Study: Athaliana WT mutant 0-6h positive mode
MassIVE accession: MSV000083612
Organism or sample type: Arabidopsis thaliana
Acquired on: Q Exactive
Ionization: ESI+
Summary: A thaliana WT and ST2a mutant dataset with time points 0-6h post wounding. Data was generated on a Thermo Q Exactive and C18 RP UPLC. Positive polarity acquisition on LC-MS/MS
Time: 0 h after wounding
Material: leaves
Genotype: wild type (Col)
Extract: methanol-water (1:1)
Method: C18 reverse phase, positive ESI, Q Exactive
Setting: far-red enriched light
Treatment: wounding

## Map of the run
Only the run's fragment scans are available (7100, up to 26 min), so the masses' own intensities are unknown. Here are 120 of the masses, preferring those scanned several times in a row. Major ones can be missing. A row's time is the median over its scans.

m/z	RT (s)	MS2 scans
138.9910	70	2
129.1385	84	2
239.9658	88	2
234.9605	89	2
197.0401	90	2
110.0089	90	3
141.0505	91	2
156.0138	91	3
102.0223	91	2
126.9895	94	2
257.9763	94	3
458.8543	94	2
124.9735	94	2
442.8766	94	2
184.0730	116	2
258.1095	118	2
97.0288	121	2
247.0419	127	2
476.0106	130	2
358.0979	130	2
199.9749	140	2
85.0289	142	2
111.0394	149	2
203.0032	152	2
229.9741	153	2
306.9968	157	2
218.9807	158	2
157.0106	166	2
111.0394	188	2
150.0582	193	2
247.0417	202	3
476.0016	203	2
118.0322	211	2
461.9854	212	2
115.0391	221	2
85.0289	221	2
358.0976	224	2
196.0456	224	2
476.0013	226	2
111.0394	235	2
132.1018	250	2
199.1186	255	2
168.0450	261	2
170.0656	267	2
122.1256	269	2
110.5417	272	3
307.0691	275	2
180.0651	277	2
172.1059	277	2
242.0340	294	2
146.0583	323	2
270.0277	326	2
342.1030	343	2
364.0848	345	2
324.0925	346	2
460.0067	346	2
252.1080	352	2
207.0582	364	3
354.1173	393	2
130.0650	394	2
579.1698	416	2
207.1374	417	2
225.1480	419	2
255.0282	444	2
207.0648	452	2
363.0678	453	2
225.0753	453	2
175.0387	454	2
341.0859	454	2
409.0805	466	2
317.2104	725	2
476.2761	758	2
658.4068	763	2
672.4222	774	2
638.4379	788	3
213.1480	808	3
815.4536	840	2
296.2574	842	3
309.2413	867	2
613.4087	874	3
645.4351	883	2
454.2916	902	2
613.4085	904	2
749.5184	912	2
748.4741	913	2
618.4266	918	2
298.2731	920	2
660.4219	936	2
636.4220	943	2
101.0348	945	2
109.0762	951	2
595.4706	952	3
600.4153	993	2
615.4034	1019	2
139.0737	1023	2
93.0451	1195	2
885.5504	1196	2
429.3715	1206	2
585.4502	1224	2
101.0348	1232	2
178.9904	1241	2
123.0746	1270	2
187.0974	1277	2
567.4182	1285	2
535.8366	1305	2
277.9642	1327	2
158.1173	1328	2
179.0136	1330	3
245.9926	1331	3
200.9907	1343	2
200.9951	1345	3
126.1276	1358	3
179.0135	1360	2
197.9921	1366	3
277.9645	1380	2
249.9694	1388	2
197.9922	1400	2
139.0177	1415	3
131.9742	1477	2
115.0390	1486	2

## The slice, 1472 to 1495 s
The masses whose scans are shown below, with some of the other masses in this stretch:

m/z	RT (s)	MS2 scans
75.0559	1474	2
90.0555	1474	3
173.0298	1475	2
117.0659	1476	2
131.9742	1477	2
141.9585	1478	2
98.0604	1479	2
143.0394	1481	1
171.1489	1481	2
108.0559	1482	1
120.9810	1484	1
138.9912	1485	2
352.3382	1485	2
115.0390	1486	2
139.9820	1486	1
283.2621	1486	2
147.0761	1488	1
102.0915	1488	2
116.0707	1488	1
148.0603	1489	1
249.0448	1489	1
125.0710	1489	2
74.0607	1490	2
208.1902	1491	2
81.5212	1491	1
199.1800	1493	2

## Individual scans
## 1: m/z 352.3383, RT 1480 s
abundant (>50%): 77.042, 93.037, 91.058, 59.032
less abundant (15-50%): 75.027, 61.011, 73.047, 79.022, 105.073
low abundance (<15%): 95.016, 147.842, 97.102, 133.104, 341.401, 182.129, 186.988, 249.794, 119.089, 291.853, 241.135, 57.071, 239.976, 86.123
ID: Small ions: 97.102 C7H13+, 57.071 C4H9+.

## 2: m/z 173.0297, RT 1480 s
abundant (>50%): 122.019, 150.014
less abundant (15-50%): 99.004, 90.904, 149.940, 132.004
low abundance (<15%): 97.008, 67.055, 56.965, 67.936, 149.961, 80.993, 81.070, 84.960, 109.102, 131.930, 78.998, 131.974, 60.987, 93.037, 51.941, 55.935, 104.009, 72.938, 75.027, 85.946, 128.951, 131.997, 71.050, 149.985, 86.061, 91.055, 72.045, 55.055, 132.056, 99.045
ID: No annotation.

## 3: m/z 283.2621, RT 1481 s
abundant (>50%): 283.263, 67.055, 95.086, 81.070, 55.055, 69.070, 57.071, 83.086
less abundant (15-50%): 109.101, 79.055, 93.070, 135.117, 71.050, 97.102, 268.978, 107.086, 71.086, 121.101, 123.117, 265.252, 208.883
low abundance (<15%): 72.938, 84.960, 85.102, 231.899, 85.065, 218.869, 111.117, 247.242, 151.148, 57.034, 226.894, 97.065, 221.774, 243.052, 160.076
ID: Ion C18H35O2+, likely [M+H]+ of C18H34O2; structure open. (p = 0.79).
Annotated peaks: 55.055: C4H7+; 57.034: C3H5O+; 57.071: C4H9+; 67.055: C5H7+; 69.070: C5H9+; 71.050: C4H7O+; 71.086: C5H11+; 79.055: C6H7+; 81.070: C6H9+; 83.086: C6H11+; 85.065: C5H9O+ loss of C13H26O; 85.102: C6H13+ loss of C12H22O2; 93.070: C7H9+; 95.086: C7H11+ loss of C11H24O2; 97.065: C6H9O+ loss of C12H26O; 97.102: C7H13+ loss of C11H22O2; 107.086: C8H11+; 109.101: C8H13+ loss of C10H22O2; 111.117: C8H15+ loss of C10H20O2; 121.101: C9H13+; 123.117: C9H15+ loss of C9H20O2; 135.117: C10H15+; 151.148: C11H19+ loss of C7H16O2; 283.263: precursor

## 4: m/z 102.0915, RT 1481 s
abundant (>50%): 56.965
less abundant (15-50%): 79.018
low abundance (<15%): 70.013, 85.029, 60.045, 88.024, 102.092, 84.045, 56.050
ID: Ion formula probably C5H12NO+. This spectrum alone may not be enough to confirm it. Some main peaks are unassigned, so the spectrum may be mixed.

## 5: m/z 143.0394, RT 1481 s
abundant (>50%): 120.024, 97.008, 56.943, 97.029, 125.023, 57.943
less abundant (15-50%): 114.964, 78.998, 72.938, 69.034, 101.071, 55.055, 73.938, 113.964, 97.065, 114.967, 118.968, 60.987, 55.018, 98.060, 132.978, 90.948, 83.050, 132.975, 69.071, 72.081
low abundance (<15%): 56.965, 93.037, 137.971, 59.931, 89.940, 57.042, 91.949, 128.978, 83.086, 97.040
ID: Small ions: 98.060 C5H8NO+, 97.065 C6H9O+, 83.050 C5H7O+, 69.071 C5H9+, 69.034 C4H5O+, 55.055 C4H7+.

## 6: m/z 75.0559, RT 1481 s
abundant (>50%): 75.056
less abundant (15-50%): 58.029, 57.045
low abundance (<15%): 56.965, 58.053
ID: Ion formula probably C2H7N2O+. (p = 0.83).
Annotated peaks: 57.045: C2H5N2+ loss of H2O; 58.029: C2H4NO+ loss of NH3; 75.056: precursor
Possible structures for C2H6N2O [M+H]+ (probability): Acethydrazide, CC(=O)NN (0.09); 1-hydroxyaziridin-2-amine, NC1CN1O (0.09); Methylurea, CNC(N)=O (0.06); 3-aminoaziridin-2-ol, NC1NC1O (0.06); something else (0.70)

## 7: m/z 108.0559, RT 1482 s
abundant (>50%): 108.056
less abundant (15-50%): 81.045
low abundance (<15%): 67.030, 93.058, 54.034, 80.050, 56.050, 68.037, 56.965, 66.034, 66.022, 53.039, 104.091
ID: Ion formula C5H6N3+; adduct and structure open. (p = 0.98).
Annotated peaks: 54.034: C3H4N+ loss of C2H2N2; 67.030: C3H3N2+ loss of C2H3N; 81.045: C4H5N2+ loss of HCN; 108.056: precursor

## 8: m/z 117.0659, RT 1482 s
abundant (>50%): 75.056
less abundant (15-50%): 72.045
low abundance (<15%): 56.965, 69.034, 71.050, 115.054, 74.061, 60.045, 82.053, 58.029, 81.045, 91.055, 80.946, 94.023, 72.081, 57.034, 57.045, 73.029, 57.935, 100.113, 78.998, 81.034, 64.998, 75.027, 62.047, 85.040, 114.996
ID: Ion C4H9N2O2+, likely [M+H]+ of C4H8N2O2; structure open. (p = 0.97).
Annotated peaks: 57.034: C3H5O+ loss of CH4N2O; 57.045: C2H5N2+ loss of C2H4O2; 58.029: C2H4NO+ loss of C2H5NO; 60.045: C2H6NO+ loss of C2H3NO; 72.045: C3H6NO+ loss of CH3NO; 73.029: C3H5O2+ loss of CH4N2; 74.061: C3H8NO+ loss of HNCO; 75.056: C2H7N2O+ loss of C2H2O; 81.045: C4H5N2+ loss of 2 H2O
Possible structures for C4H8N2O2 [M+H]+ (probability): CC(=O)NNC(C)=O (0.22); N-Acetylglycinamide, CC(=O)NCC(N)=O (0.11); N-(formamidomethyl)acetamide, CC(=O)NCNC=O (0.05); something else (0.62)

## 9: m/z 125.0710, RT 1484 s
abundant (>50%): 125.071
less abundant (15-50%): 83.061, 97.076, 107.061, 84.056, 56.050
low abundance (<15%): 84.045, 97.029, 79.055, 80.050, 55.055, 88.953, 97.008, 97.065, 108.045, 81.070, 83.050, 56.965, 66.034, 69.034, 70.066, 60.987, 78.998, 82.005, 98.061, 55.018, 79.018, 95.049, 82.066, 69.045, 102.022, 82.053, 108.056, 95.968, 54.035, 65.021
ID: Ion formula C6H9N2O+; adduct and structure open. (p = 0.94).
Annotated peaks: 54.035: C3H4N+ loss of C3H5NO; 55.018: C3H3O+ loss of C3H6N2; 55.055: C4H7+ loss of C2H2N2O; 56.050: C3H6N+ loss of C3H3NO; 66.034: C4H4N+ loss of C2H5NO; 69.034: C4H5O+ loss of C2H4N2; 69.045: C3H5N2+ loss of C3H4O; 70.066: C4H8N+ loss of C2HNO; 79.018: C5H3O+ loss of CH6N2; 80.050: C5H6N+ loss of CH3NO; 82.066: C5H8N+ loss of HNCO; 83.050: C5H7O+ loss of CH2N2; 83.061: C4H7N2+ loss of C2H2O; 84.045: C4H6NO+ loss of C2H3N; 97.076: C5H9N2+ loss of CO; 98.061: C5H8NO+ loss of HCN; 107.061: C6H7N2+ loss of H2O; 108.045: C6H6NO+ loss of NH3; 125.071: precursor

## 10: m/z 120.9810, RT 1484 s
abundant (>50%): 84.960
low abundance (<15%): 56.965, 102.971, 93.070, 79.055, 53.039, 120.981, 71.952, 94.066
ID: Reads as inorganic or metal-containing ion. (p = 0.80)

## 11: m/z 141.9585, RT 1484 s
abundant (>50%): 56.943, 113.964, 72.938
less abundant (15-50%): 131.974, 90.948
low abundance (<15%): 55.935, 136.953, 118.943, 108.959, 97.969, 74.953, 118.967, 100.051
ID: Reads as inorganic or metal-containing ion. (p = 0.80)

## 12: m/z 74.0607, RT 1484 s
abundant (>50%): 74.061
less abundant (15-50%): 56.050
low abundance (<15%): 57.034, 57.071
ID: Ion formula probably C3H8NO+. (p = 0.89).
Annotated peaks: 56.050: C3H6N+ loss of H2O; 57.034: C3H5O+ loss of NH3; 74.061: precursor
Possible structures for C3H7NO [M+H]+ (probability): 2-aminoprop-2-en-1-ol, C=C(N)CO (0.15); N-Methylacetamide, CNC(C)=O (0.11); Propanamide, CCC(N)=O (0.09); 3-aminoprop-2-en-1-ol, NC=CCO (0.08); Aminoacetone, CC(=O)CN (0.07); something else (0.50)

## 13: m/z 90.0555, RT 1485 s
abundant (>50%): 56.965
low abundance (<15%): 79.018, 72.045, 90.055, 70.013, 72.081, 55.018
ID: Ion formula probably C3H8NO2+. Some main peaks are unassigned, so the spectrum may be mixed.

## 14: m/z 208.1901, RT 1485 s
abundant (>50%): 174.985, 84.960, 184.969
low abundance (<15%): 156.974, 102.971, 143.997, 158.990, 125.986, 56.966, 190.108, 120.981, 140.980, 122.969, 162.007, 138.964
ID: Reads as inorganic or metal-containing ion. (p = 0.80)

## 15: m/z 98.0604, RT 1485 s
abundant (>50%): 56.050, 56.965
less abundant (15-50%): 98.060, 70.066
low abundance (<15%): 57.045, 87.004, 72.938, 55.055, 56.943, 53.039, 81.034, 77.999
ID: Ion C5H8NO+, likely [M+H]+ of C5H7NO; structure open. (p = 0.75).
Annotated peaks: 55.055: C4H7+ loss of HNCO; 56.050: C3H6N+ loss of C2H2O; 70.066: C4H8N+ loss of CO; 98.060: precursor
Possible structures for C5H7NO [M+H]+ (probability): 3,5-dimethyl-1,2-oxazole, Cc1cc(C)on1 (0.06); 2,5-Dimethyloxazole, Cc1cnc(C)o1 (0.05); 2,4-Dimethyloxazole, Cc1coc(C)n1 (0.04); 1-azabicyclo[2.2.0]hexan-3-one, O=C1CN2CCC12 (0.03); something else (0.82)

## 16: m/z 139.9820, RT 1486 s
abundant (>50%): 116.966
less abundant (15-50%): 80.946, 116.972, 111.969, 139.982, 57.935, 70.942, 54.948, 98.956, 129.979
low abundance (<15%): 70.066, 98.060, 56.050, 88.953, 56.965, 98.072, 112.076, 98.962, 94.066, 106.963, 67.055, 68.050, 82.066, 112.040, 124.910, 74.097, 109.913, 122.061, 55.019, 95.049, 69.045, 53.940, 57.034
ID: Reads as inorganic or metal-containing ion. (p = 0.80)

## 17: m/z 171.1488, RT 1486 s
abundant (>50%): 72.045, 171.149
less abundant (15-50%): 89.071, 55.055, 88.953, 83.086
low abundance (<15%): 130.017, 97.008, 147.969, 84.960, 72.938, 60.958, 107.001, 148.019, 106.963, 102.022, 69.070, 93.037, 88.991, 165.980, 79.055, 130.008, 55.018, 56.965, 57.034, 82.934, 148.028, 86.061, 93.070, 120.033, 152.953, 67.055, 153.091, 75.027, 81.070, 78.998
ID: Ion C9H19N2O+, likely [M+H]+ of C9H18N2O; structure open. (p = 0.86).
Annotated peaks: 55.055: C4H7+ loss of C5H12N2O; 69.070: C5H9+ loss of C4H10N2O; 72.045: C3H6NO+ loss of C6H13N; 83.086: C6H11+ loss of C3H8N2O; 89.071: C3H9N2O+ loss of C6H10; 171.149: precursor
Possible structures for C9H18N2O [M+H]+ (probability): 3-Cyclohexyl-1,1-dimethylurea, CN(C)C(=O)NC1CCCCC1 (0.27); something else (0.73)

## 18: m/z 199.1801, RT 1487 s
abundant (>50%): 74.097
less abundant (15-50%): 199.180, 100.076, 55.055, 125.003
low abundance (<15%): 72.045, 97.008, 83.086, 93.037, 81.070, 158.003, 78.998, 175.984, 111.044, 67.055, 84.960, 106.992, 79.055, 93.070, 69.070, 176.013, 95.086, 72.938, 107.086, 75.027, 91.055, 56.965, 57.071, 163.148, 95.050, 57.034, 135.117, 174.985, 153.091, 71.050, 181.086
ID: Ion C11H23N2O+, likely [M+H]+ of C11H22N2O; structure open. (p = 0.94).
Annotated peaks: 55.055: C4H7+ loss of C7H16N2O; 67.055: C5H7+ loss of C6H16N2O; 69.070: C5H9+ loss of C6H14N2O; 72.045: C3H6NO+ loss of C8H17N; 74.097: C4H12N+ loss of C7H11NO; 79.055: C6H7+; 81.070: C6H9+ loss of C5H14N2O; 83.086: C6H11+ loss of C5H12N2O; 93.070: C7H9+; 95.086: C7H11+ loss of C4H12N2O; 100.076: C5H10NO+ loss of C6H13N; 107.086: C8H11+; 199.180: precursor
Possible structures for C11H22N2O [M+H]+ (probability): 3-cyclohexyl-1,1-diethylurea, CCN(CC)C(=O)NC1CCCCC1 (0.38); 1-butyl-3-cyclohexylurea, CCCCNC(=O)NC1CCCCC1 (0.04); 1-cyclohexyl-3-(2-methylpropyl)urea, CC(C)CNC(=O)NC1CCCCC1 (0.03); something else (0.55)

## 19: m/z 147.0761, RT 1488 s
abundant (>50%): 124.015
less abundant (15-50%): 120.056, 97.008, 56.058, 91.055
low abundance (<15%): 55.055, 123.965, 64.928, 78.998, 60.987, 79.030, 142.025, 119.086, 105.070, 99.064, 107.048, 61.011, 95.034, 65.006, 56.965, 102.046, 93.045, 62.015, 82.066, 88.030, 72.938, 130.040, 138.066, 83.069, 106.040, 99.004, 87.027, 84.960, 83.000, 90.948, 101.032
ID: Small ions: 82.066 C5H8N+.

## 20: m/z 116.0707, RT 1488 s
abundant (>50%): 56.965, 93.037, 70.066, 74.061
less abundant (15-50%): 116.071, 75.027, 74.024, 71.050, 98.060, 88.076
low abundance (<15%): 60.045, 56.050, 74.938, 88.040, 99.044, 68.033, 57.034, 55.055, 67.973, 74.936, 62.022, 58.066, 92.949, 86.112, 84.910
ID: Ion C5H10NO2+, likely [M+H]+ of C5H9NO2; structure open. (p = 0.94).
Annotated peaks: 55.055: C4H7+ loss of CH3NO2; 56.050: C3H6N+ loss of C2H4O2; 57.034: C3H5O+ loss of C2H5NO; 58.066: C3H8N+ loss of C2H2O2; 60.045: C2H6NO+ loss of C3H4O; 70.066: C4H8N+ loss of CH2O2; 71.050: C4H7O+ loss of CH3NO; 74.024: C2H4NO2+ loss of C3H6; 74.061: C3H8NO+ loss of C2H2O; 88.040: C3H6NO2+ loss of C2H4; 88.076: C4H10NO+ loss of CO; 98.060: C5H8NO+ loss of H2O; 99.044: C5H7O2+ loss of NH3; 116.071: precursor
Possible structures for C5H9NO2 [M+H]+ (probability): Allylglycine, C=CCC(N)C(=O)O (0.08); Proline, O=C(O)C1CCCN1 (0.08); 3-amino-5-methyloxolan-2-one, CC1CC(N)C(=O)O1 (0.04); something else (0.80)

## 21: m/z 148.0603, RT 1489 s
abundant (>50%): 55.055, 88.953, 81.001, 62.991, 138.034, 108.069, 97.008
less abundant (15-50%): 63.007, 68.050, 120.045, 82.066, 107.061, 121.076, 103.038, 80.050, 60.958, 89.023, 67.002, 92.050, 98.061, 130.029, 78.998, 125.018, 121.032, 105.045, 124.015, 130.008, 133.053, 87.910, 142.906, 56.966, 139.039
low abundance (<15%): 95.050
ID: Ion C5H10NO4+, likely [M+H]+ of C5H9NO4; structure open.

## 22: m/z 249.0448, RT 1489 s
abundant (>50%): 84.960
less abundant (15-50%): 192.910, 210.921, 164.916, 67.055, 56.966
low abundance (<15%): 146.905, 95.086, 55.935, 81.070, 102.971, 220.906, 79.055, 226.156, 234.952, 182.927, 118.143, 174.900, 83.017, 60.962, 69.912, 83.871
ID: Reads as inorganic or metal-containing ion. (p = 0.65)

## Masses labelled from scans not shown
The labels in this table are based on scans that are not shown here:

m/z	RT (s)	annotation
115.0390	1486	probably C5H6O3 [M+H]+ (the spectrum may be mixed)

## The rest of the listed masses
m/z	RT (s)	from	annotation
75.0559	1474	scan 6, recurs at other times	tentatively C2H7N2O+ (perhaps background, or a peak's tail)
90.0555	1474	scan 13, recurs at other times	tentatively C3H8NO2+ (the spectrum may be mixed) (perhaps background, or a peak's tail)
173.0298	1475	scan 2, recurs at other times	unknown (perhaps background, or a peak's tail)
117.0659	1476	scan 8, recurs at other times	probably C4H8N2O2 [M+H]+ (perhaps background, or a peak's tail)
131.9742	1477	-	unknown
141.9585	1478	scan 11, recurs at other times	probably an inorganic or metal-containing ion (perhaps background, or a peak's tail)
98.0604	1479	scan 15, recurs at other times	probably C5H7NO [M+H]+ (perhaps background, or a peak's tail)
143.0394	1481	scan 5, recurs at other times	unknown (perhaps background, or a peak's tail)
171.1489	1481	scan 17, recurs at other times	probably C9H18N2O [M+H]+ (perhaps background, or a peak's tail)
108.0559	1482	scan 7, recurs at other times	C5H6N3+ (perhaps background, or a peak's tail)
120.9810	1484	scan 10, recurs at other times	probably an inorganic or metal-containing ion (perhaps background, or a peak's tail)
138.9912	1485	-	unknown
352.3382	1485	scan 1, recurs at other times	unknown (perhaps background, or a peak's tail)
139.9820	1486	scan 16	probably an inorganic or metal-containing ion
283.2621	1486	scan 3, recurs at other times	probably C18H34O2 [M+H]+ (perhaps background, or a peak's tail)
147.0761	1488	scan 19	unknown
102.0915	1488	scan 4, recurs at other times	tentatively C5H12NO+ (the spectrum may be mixed) (perhaps background, or a peak's tail)
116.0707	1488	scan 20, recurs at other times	probably C5H9NO2 [M+H]+ (perhaps background, or a peak's tail)
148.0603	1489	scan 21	probably C5H9NO4 [M+H]+
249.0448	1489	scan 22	probably an inorganic or metal-containing ion
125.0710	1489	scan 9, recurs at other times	C6H9N2O+ (perhaps background, or a peak's tail)
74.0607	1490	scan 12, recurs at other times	tentatively C3H8NO+ (perhaps background, or a peak's tail)
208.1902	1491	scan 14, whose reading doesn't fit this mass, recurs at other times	unknown (perhaps background, or a peak's tail)
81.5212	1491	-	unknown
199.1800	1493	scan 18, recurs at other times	probably C11H22N2O [M+H]+ (perhaps background, or a peak's tail)